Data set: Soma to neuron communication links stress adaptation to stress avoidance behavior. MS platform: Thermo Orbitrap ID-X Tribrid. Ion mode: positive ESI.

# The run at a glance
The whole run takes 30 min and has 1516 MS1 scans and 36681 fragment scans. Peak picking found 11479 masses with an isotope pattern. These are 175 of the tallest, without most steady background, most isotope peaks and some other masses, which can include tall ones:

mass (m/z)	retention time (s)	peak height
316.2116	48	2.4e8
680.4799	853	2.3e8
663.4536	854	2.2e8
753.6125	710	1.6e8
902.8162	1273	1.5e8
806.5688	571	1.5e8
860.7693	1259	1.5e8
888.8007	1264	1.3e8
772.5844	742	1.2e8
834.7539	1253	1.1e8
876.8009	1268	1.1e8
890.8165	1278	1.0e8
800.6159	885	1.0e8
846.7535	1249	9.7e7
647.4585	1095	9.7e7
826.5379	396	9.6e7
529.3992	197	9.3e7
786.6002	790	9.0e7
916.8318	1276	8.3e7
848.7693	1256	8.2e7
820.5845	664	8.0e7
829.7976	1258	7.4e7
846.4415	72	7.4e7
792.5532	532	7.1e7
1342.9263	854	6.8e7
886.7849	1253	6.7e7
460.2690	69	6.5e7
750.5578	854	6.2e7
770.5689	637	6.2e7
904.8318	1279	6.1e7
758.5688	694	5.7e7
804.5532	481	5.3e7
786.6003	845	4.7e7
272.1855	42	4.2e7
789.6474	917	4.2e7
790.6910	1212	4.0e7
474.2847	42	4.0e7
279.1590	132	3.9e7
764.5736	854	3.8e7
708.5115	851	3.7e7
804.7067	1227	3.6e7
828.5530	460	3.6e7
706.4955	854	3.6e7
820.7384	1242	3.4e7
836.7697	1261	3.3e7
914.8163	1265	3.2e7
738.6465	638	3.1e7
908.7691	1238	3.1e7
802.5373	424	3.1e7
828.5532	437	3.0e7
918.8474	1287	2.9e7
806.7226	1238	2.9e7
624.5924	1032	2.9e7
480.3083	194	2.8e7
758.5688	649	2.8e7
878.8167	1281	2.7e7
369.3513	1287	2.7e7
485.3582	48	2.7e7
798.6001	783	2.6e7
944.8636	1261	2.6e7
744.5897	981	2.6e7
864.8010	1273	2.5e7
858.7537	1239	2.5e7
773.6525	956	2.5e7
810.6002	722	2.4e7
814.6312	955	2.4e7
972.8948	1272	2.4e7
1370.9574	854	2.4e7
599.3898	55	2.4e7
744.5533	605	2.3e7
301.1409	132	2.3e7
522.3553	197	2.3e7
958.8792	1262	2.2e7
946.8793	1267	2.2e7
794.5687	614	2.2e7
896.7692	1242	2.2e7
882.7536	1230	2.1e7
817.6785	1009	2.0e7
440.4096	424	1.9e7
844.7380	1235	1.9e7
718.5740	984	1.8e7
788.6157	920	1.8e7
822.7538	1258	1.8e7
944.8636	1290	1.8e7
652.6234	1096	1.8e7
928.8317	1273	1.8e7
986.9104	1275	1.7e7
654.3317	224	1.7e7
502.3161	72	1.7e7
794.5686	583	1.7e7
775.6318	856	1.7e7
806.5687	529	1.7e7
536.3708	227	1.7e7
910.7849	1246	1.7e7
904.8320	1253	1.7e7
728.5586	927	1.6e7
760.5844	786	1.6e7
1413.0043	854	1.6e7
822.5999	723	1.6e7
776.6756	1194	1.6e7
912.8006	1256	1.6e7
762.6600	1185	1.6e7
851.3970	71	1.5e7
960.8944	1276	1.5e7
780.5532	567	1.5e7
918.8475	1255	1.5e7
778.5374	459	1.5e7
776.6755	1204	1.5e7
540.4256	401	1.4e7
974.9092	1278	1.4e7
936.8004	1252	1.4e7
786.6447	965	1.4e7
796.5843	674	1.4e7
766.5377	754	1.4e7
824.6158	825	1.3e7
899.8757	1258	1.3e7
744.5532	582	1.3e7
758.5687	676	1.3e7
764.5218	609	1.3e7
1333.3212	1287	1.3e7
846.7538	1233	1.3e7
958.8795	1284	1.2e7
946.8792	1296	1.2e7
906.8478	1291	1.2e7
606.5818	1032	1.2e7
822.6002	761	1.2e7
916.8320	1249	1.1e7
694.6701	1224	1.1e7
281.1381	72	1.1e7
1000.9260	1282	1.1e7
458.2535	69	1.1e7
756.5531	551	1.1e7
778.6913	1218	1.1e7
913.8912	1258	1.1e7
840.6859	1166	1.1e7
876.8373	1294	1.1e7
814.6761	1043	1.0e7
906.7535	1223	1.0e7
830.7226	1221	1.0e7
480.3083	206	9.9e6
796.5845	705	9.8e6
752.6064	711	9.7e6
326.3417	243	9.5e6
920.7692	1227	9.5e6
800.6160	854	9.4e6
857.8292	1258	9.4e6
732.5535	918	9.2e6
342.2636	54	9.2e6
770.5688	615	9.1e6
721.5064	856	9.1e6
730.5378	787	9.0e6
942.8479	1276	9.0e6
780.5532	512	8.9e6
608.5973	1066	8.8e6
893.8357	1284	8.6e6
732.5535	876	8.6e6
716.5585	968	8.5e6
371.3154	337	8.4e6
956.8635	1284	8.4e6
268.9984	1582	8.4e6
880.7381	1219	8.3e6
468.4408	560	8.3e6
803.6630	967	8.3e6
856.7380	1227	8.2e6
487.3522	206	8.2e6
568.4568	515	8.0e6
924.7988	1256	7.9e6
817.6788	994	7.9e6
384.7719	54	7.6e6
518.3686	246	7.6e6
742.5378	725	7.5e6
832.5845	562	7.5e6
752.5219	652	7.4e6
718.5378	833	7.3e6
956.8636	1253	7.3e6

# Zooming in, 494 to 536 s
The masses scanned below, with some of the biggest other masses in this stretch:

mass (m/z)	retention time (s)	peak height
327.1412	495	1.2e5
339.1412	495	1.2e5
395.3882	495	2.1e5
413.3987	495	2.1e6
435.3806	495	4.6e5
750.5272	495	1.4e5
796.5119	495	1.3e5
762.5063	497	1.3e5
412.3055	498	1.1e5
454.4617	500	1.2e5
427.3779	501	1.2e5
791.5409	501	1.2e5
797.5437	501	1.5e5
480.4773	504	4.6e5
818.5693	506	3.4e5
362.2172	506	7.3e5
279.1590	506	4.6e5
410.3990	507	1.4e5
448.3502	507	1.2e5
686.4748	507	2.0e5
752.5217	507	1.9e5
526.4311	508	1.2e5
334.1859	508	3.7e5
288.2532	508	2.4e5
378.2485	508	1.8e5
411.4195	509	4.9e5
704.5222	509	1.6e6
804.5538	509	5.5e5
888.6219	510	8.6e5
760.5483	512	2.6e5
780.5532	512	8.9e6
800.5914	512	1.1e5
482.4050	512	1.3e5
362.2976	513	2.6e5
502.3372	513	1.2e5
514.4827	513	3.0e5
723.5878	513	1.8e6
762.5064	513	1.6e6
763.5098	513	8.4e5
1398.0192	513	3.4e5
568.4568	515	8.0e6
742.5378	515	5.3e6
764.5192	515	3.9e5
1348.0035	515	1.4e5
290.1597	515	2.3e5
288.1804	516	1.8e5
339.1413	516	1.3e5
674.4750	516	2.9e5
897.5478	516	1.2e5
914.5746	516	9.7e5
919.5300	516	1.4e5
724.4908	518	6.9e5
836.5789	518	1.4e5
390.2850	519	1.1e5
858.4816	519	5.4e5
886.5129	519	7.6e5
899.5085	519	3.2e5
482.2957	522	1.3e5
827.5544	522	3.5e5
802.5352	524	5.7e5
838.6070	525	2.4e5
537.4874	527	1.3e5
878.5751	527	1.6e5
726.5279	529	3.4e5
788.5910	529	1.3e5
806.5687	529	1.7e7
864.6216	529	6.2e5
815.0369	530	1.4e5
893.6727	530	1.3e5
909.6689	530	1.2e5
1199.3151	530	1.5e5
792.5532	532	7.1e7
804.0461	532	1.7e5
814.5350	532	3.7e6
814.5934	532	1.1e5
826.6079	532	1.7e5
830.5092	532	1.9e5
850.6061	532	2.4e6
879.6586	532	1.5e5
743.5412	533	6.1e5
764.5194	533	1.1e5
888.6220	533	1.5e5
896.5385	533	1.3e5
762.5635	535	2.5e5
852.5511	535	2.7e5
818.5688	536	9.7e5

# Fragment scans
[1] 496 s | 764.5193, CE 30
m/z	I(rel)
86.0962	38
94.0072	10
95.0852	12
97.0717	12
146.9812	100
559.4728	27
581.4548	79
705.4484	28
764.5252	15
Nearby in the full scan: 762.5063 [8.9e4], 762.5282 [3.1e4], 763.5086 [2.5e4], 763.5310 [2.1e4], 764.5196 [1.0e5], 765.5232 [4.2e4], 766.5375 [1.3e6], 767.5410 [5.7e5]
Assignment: C41H76NNaO8P+; most likely C41H76NO8P as [M+Na]+. No structure assigned. Confidence 0.96. Likely class: Glycerophospholipids.
Assigned peaks: 764.5252 C41H76NNaO8P+ precursor; 581.4548 C38H61O4+; 559.4728 C36H63O4+; 146.9812 C2H5NaO4P+; 95.0852 C7H11+; 86.0962 C5H12N+

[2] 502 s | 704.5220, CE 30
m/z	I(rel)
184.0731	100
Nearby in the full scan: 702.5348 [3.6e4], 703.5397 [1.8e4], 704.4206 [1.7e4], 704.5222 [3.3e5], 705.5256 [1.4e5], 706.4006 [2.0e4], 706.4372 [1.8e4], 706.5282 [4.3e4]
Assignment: PC 30:1, C38H74NO8P, [M+H]+; phosphatidylcholine by its class-specific fragments. Sum composition; the individual chains are not resolved.
Assigned peaks: 184.0731 C5H15NO4P+

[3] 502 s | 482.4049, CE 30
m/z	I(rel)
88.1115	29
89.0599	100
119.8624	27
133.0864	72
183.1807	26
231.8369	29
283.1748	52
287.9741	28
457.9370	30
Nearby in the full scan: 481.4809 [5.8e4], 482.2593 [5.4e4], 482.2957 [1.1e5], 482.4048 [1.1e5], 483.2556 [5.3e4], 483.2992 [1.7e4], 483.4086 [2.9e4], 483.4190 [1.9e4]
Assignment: Composition C25H56NO7+; not identified further. Confidence 0.98. Likely class: Organooxygen compounds.
Assigned peaks: 283.1748 C12H27O7+ loss of C13H29N

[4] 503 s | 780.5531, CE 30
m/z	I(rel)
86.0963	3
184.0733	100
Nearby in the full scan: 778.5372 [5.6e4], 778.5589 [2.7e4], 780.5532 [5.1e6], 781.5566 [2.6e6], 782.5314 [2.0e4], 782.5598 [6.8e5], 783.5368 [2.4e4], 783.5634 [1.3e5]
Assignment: C44H79NO8P+; most likely C44H78NO8P as [M+H]+. No structure assigned. Confidence 1.00. Likely class: Glycerophospholipids.
Assigned peaks: 184.0733 C5H15NO4P+

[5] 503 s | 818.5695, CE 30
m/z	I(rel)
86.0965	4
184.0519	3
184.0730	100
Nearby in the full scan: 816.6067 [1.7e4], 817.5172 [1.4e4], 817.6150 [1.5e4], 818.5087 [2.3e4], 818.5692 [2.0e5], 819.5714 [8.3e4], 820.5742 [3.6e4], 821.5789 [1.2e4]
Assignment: Composition C47H81NO8P+; not identified further. Confidence 0.94. Likely class: Glycerophospholipids.
Assigned peaks: 184.0730 C5H15NO4P+

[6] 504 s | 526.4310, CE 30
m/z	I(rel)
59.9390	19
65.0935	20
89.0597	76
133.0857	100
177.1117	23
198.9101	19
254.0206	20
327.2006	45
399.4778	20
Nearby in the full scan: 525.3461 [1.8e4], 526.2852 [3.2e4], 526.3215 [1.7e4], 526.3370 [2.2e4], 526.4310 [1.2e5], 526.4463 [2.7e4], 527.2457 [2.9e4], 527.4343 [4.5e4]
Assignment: C27H60NO8+; most likely C27H56O8 as [M+NH4]+. No structure assigned. Confidence 0.94. Likely class: Organooxygen compounds.
Assigned peaks: 327.2006 C14H31O8+ loss of C13H29N
Chance of each structure for C27H56O8 [M+NH4]+: CCCCCCCCCCCCCOCCOCCOCCOCCOCCOCCOCCO, p=0.19; CCCCCCCCCCCC(C)OCCOCCOCCOCCOCCOCCOCCO (in silico), p=0.10; other, p=0.71

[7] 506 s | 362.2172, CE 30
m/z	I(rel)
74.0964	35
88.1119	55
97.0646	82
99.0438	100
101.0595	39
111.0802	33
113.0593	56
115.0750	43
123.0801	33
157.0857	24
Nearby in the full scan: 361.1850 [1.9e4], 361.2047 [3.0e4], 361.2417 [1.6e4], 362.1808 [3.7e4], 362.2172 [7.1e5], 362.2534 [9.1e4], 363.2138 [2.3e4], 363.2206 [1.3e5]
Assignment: Ion formula probably C17H32NO7+. Confidence 0.59.
Assigned peaks: 157.0857 C8H13O3+; 123.0801 C8H11O+; 115.0750 C6H11O2+; 113.0593 C6H9O2+; 111.0802 C7H11O+; 101.0595 C5H9O2+; 99.0438 C5H7O2+; 97.0646 C6H9O+

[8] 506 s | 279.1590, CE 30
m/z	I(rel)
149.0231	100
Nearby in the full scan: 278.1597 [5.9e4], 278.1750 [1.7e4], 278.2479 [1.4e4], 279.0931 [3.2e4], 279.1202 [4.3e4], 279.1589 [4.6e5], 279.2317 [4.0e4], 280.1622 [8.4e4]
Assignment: Composition C16H23O4+; not identified further. Confidence 1.00. Likely class: Benzene and substituted derivatives.
Assigned peaks: 149.0231 C8H5O3+ loss of C8H18O
Chance of each structure for C16H22O4 [M+H]+: Dibutyl phthalate, CCCCOC(=O)c1ccccc1C(=O)OCCCC, p=0.26; Diisobutyl phthalate, CC(C)COC(=O)c1ccccc1C(=O)OCC(C)C, p=0.09; Octyl hydrogen phthalate, CCCCCCCCOC(=O)c1ccccc1C(=O)O, p=0.07; other, p=0.58

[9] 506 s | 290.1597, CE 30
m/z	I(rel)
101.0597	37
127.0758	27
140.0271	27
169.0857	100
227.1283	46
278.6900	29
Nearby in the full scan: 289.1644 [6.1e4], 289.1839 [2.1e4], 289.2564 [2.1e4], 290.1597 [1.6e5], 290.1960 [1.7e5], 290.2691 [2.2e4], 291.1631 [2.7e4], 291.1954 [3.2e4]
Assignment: Composition C13H24NO6+; not identified further. Confidence 0.95.
Assigned peaks: 227.1283 C12H19O4+ loss of CH5NO2; 169.0857 C9H13O3+ loss of C4H11NO3; 127.0758 C7H11O2+ loss of C6H13NO4; 101.0597 C5H9O2+ loss of C8H15NO4

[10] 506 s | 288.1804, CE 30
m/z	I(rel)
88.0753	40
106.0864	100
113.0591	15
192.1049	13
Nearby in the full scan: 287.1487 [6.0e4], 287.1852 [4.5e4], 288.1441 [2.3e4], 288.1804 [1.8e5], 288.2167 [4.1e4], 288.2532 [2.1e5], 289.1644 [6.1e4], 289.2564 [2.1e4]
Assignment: Composition C14H26NO5+; not identified further. Confidence 0.97.
Assigned peaks: 113.0591 C6H9O2+ loss of C8H17NO3; 106.0864 C4H12NO2+ loss of C10H14O3; 88.0753 C4H10NO+

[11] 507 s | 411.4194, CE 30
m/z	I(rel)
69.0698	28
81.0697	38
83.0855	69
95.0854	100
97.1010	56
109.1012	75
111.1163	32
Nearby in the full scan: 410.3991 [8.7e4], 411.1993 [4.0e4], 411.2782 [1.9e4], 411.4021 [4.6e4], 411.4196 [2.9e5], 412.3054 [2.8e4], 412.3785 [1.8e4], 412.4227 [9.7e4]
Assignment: C27H55O2+; most likely C27H54O2 as [M+H]+. No structure assigned. Confidence 0.94.
Assigned peaks: 111.1163 C8H15+; 109.1012 C8H13+; 97.1010 C7H13+; 95.0854 C7H11+; 83.0855 C6H11+; 81.0697 C6H9+; 69.0698 C5H9+

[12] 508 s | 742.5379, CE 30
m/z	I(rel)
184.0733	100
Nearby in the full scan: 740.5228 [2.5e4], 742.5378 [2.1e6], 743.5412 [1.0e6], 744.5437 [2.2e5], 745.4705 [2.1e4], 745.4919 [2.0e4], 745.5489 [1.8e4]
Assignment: C41H77NO8P+; most likely C41H76NO8P as [M+H]+. No structure assigned. Confidence 0.95. Likely class: Glycerophospholipids.
Assigned peaks: 184.0733 C5H15NO4P+

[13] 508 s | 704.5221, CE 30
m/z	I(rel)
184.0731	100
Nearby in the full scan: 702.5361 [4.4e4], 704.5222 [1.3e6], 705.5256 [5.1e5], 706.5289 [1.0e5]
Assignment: C38H75NO8P+; most likely C38H74NO8P as [M+H]+. No structure assigned. Confidence 0.96. Likely class: Glycerophospholipids.
Assigned peaks: 184.0731 C5H15NO4P+

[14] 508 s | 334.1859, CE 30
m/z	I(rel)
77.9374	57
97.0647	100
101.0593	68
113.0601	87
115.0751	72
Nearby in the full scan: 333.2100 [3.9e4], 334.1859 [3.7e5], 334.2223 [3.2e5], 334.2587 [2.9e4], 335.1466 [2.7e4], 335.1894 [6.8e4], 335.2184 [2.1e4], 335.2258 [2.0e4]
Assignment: Composition C15H28NO7+; not identified further. Confidence 0.91.
Assigned peaks: 115.0751 C6H11O2+; 113.0601 C6H9O2+; 101.0593 C5H9O2+; 97.0647 C6H9O+

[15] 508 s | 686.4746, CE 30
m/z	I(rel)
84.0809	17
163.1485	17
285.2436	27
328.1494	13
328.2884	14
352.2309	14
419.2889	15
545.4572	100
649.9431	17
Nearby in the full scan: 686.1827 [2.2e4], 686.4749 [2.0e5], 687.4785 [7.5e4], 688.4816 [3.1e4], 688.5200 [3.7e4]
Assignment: PE 32:3, C37H68NO8P, [M+H]+; phosphatidylethanolamine by its class-specific fragments. Sum composition; the individual chains are not resolved.
Assigned peaks: 285.2436 C20H31N+•; 163.1485 C12H19+; 84.0809 C5H10N+

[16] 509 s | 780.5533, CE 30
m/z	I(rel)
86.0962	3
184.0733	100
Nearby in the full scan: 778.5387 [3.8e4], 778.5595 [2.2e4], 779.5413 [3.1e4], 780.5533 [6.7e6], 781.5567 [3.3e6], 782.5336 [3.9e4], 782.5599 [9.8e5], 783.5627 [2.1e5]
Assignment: C44H79NO8P+; most likely C44H78NO8P as [M+H]+. No structure assigned. Confidence 1.00. Likely class: Glycerophospholipids.
Assigned peaks: 184.0733 C5H15NO4P+

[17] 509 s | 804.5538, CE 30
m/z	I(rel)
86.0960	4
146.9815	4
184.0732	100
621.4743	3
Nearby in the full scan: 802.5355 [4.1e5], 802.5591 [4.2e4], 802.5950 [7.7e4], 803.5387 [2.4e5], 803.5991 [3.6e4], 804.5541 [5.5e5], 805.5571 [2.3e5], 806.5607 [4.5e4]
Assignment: [M+H]+ of PC 38:7, C46H78NO8P. Confidence 1.00.
Assigned peaks: 184.0732 C5H15NO4P+; 86.0960 C5H12N+

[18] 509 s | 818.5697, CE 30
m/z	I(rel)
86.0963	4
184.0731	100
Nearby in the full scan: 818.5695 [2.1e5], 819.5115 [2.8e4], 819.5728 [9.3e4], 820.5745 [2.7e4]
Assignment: Composition C47H81NO8P+; not identified further. Confidence 0.94. Likely class: Glycerophospholipids.
Assigned peaks: 184.0731 C5H15NO4P+

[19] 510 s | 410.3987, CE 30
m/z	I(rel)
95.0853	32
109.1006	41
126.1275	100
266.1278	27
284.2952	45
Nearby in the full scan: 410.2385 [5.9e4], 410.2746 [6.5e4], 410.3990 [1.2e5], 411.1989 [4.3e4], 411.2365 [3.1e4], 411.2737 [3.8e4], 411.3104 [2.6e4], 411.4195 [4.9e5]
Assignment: Ion formula probably C26H52NO2+. Confidence 0.87. The spectrum may be mixed.
Assigned peaks: 284.2952 C18H38NO+ loss of C8H14O; 126.1275 C8H16N+; 109.1006 C8H13+; 95.0853 C7H11+

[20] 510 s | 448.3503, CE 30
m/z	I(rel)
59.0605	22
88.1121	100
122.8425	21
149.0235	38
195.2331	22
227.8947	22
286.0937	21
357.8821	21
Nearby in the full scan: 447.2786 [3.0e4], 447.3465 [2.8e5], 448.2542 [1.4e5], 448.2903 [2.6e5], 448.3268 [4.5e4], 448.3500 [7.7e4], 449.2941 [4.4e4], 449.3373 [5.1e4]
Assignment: Ion formula probably C28H47O4+. What was isolated is the M+1 isotope of that ion. The spectrum may be mixed.

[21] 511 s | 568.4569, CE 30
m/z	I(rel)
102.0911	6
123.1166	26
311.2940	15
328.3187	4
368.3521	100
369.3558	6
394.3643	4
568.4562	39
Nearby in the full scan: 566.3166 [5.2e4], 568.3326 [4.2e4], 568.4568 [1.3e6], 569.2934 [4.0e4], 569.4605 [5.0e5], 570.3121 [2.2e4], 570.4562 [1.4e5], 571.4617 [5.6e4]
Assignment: Composition C33H62NO6+; not identified further. Confidence 0.99. Likely class: Fatty Acyls.
Assigned peaks: 568.4562 C33H62NO6+ precursor; 368.3521 C23H46NO2+; 311.2940 C20H39O2+; 123.1166 C9H15+; 102.0911 C5H12NO+

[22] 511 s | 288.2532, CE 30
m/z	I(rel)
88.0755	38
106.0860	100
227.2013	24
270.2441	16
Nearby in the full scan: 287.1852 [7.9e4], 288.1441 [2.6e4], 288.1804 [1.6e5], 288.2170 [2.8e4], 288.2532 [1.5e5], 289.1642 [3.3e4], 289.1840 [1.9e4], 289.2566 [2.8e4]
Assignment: Lauryl diethanolamide, CCCCCCCCCCCC(=O)N(CCO)CCO or a close isomer (C16H33NO3, [M+H]+). Confidence 0.99. Likely class: Fatty Acyls.
Assigned peaks: 106.0860 C4H12NO2+ loss of C12H22O; 88.0755 C4H10NO+
Chance of each structure for C16H33NO3 [M+H]+: Lauryl diethanolamide, CCCCCCCCCCCC(=O)N(CCO)CCO, p=0.16; other, p=0.84

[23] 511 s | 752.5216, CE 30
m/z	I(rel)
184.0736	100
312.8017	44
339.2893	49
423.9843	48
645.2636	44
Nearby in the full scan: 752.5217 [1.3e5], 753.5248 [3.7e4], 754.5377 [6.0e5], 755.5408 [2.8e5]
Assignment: PC 34:5, C42H74NO8P, [M+H]+; phosphatidylcholine by its class-specific fragments.
Assigned peaks: 339.2893 C21H39O3+; 184.0736 C5H15NO4P+

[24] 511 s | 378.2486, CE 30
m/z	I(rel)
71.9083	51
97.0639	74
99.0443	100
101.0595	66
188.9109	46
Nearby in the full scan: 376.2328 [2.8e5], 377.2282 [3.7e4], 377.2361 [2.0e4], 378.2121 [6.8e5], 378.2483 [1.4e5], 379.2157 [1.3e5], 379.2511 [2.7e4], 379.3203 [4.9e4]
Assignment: Composition C18H36NO7+; not identified further. Confidence 0.92.
Assigned peaks: 101.0595 C5H9O2+; 99.0443 C5H7O2+; 97.0639 C6H9O+

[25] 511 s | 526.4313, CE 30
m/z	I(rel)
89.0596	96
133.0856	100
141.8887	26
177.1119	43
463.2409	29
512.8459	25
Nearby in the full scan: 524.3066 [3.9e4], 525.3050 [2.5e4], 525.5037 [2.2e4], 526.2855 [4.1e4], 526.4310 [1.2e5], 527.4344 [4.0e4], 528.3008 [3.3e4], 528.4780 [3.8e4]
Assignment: C27H60NO8+; most likely C27H56O8 as [M+NH4]+. No structure assigned. Confidence 0.92. Likely class: Organooxygen compounds.
Chance of each structure for C27H56O8 [M+NH4]+: CCCCCCCCCCCCCOCCOCCOCCOCCOCCOCCOCCO, p=0.19; CCCCCCCCCCCC(C)OCCOCCOCCOCCOCCOCCOCCO (in silico), p=0.10; other, p=0.71

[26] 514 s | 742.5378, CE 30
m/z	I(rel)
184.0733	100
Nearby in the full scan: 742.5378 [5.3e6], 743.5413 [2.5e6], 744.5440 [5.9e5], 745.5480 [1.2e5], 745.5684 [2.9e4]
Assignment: C41H77NO8P+; most likely C41H76NO8P as [M+H]+. No structure assigned. Confidence 0.95. Likely class: Glycerophospholipids.
Assigned peaks: 184.0733 C5H15NO4P+

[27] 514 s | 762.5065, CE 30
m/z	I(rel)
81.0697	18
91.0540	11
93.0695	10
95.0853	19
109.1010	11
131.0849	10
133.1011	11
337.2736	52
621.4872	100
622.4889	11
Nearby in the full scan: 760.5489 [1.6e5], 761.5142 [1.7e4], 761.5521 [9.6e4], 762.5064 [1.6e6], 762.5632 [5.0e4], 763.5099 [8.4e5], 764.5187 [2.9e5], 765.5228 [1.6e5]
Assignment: Level 3: PE 38:7 | C43H72NO8P | [M+H]+. Sum composition; the individual chains are not resolved.
Assigned peaks: 621.4872 C41H65O4+ loss of C2H8NO4P; 337.2736 C21H37O3+; 133.1011 C10H13+; 131.0849 C10H11+; 109.1010 C8H13+; 95.0853 C7H11+; 93.0695 C7H9+; 91.0540 C7H7+; 81.0697 C6H9+

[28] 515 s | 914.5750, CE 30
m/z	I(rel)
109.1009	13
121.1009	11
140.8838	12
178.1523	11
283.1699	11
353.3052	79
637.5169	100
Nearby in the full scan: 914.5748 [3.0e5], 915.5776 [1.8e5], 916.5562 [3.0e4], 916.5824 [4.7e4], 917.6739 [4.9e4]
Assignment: Fragments are those of a phosphatidylinositol. Mass fits PI 39:6, C48H81O13P, as [M+NH4]+.
Assigned peaks: 353.3052 C22H41O3+; 121.1009 C9H13+; 109.1009 C8H13+

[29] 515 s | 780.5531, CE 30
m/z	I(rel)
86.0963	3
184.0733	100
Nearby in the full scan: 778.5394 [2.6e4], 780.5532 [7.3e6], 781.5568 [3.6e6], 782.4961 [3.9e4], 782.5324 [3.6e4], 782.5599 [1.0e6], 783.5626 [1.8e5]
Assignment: C44H79NO8P+; most likely C44H78NO8P as [M+H]+. No structure assigned. Confidence 1.00. Likely class: Glycerophospholipids.
Assigned peaks: 184.0733 C5H15NO4P+

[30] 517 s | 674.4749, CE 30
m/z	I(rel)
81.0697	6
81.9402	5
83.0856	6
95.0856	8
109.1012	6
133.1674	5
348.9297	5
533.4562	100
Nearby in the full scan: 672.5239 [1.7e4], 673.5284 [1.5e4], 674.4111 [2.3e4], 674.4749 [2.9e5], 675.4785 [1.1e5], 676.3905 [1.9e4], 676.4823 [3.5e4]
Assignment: Fragments are those of a phosphatidylethanolamine. Mass fits PE 31:2, C36H68NO8P, as [M+H]+. Only the total of carbons and double bonds is known.
Assigned peaks: 533.4562 C34H61O4+ loss of C2H8NO4P; 109.1012 C8H13+; 95.0856 C7H11+; 83.0856 C6H11+; 81.0697 C6H9+

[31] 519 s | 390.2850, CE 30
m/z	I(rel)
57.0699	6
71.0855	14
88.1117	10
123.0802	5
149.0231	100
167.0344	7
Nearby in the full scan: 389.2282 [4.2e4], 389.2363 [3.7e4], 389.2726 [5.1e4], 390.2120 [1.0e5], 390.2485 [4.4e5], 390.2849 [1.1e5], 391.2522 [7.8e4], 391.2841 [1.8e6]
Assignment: Composition C20H40NO6+; not identified further. Another ion of the same compound would help confirm this. Confidence 0.90.
Assigned peaks: 167.0344 C8H7O4+; 149.0231 C8H5O3+; 123.0802 C8H11O+; 88.1117 C5H14N+; 71.0855 C5H11+; 57.0699 C4H9+

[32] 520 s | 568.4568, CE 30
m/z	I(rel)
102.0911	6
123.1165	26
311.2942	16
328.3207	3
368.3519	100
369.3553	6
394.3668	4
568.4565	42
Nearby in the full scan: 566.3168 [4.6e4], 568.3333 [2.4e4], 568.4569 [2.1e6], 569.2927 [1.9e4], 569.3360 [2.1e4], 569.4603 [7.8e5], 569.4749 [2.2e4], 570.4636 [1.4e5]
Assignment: Ion formula probably C33H62NO6+. Confidence 0.85.
Assigned peaks: 568.4565 C33H62NO6+ precursor; 394.3668 C25H48NO2+ loss of C8H14O4; 368.3519 C23H46NO2+; 311.2942 C20H39O2+; 123.1165 C9H15+; 102.0911 C5H12NO+

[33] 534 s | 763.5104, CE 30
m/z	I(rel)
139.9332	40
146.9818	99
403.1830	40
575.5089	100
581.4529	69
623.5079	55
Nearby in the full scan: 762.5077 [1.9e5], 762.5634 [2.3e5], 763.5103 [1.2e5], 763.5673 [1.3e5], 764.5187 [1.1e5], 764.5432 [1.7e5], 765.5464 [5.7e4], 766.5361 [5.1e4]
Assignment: Composition C43H73NO8P+; not identified further. What was isolated is the M+1 isotope of that ion. The spectrum may be mixed.

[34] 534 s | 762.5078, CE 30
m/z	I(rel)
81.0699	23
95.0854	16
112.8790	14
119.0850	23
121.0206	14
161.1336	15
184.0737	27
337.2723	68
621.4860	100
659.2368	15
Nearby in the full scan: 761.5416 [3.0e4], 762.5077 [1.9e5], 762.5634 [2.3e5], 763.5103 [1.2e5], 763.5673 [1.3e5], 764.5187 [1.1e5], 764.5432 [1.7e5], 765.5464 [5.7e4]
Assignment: Composition C43H73NO8P+; not identified further. Confidence 0.99. Likely class: Glycerophospholipids.
Assigned peaks: 621.4860 C41H65O4+ loss of C2H8NO4P; 337.2723 C21H37O3+; 184.0737 C5H15NO4P+; 119.0850 C9H11+; 95.0854 C7H11+; 81.0699 C6H9+

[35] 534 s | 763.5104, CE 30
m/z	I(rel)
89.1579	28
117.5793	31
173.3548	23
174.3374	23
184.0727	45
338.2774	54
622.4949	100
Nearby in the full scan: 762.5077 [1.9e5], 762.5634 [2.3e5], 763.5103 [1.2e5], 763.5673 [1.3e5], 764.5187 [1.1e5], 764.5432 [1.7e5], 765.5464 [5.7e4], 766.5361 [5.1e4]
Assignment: Ion formula probably C43H73NO8P+. What was isolated is the M+1 isotope of that ion. The spectrum may be mixed.

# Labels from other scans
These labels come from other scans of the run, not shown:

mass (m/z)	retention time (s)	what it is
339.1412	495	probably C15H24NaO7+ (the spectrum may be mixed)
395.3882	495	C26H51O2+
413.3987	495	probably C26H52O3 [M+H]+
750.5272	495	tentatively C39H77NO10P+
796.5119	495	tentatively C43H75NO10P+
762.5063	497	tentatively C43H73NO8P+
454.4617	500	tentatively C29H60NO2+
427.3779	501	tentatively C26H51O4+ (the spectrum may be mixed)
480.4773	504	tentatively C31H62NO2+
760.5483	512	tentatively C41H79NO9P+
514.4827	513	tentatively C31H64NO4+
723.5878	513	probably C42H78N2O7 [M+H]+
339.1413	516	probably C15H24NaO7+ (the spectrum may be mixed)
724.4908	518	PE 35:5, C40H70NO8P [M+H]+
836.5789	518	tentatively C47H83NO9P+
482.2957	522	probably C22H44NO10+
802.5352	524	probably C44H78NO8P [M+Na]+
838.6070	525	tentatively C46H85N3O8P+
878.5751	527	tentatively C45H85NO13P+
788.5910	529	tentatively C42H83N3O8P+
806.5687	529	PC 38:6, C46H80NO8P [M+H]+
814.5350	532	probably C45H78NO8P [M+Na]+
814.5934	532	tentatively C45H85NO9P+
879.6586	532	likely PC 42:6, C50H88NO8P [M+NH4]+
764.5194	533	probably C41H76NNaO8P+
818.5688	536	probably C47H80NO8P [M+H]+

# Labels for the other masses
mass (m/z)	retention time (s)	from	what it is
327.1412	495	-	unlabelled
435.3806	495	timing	probably [M+Na]+ of the molecule that gives 413.3987 (C26H52O3)
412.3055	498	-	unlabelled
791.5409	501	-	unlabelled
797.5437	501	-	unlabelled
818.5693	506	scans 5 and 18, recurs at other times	C47H81NO8P+ (perhaps background, or a peak's tail)
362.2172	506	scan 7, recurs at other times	tentatively C17H32NO7+ (perhaps background, or a peak's tail)
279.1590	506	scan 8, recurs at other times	C16H23O4+ (perhaps background, or a peak's tail)
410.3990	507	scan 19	tentatively C26H52NO2+ (the spectrum may be mixed)
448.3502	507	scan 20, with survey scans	probably an isotope peak of 447.3465
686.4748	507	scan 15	PE 32:3, C37H68NO8P [M+H]+
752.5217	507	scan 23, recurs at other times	PC 34:5, C42H74NO8P [M+H]+ (perhaps background, or a peak's tail)
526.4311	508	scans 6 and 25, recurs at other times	probably C27H56O8 [M+NH4]+ (perhaps background, or a peak's tail)
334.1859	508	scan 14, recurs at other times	C15H28NO7+ (perhaps background, or a peak's tail)
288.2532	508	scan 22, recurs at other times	Lauryl diethanolamide or an isomer, C16H33NO3 [M+H]+, usually a lab contaminant (perhaps background, or a peak's tail)
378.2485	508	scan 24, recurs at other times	C18H36NO7+ (perhaps background, or a peak's tail)
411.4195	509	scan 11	probably C27H54O2 [M+H]+
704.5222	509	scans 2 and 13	PC 30:1, C38H74NO8P [M+H]+
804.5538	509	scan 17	PC 38:7, C46H78NO8P [M+H]+
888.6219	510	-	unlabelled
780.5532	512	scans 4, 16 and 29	probably C44H78NO8P [M+H]+
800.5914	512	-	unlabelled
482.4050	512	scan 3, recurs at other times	C25H56NO7+ (perhaps background, or a peak's tail)
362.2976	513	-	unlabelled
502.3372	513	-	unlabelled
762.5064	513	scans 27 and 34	PE 38:7, C43H72NO8P [M+H]+
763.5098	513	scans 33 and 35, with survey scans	probably an isotope peak of 762.5064
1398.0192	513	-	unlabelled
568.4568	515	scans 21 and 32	C33H62NO6+
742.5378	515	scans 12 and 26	probably C41H76NO8P [M+H]+
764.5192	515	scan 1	probably C41H76NO8P [M+Na]+
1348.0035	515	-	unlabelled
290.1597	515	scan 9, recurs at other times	C13H24NO6+ (perhaps background, or a peak's tail)
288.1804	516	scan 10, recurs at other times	C14H26NO5+ (perhaps background, or a peak's tail)
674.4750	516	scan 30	PE 31:2, C36H68NO8P [M+H]+
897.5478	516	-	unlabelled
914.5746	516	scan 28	PI 39:6, C48H81O13P [M+NH4]+
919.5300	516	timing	probably [M+Na]+ of the molecule that gives 914.5746 (PI 39:6)
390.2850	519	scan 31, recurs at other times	probably C20H40NO6+ (perhaps background, or a peak's tail)
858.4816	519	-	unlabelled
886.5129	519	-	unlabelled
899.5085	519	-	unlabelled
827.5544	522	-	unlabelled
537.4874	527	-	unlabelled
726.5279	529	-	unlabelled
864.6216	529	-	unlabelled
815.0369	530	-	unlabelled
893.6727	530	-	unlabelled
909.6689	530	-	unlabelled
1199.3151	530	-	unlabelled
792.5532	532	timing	probably [M+H]+ of the molecule that gives 814.5350 (C45H78NO8P)
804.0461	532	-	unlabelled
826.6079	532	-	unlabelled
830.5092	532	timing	probably [M+K]+ of the molecule that gives 814.5350 (C45H78NO8P)
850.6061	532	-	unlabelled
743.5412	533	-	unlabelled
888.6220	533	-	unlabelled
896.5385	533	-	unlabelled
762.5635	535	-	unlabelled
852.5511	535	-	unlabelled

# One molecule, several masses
- At 495 s, 2 masses probably come from one molecule, C26H52O3: 413.3987 [M+H]+ and 435.3806 [M+Na]+.
- At 516 s, 2 masses probably come from one molecule, PI 39:6 (C48H81O13P): 914.5746 [M+NH4]+ and 919.5300 [M+Na]+.
- At 532 s, 3 masses probably come from one molecule, C45H78NO8P: 814.5350 [M+Na]+, 792.5532 [M+H]+ and 830.5092 [M+K]+.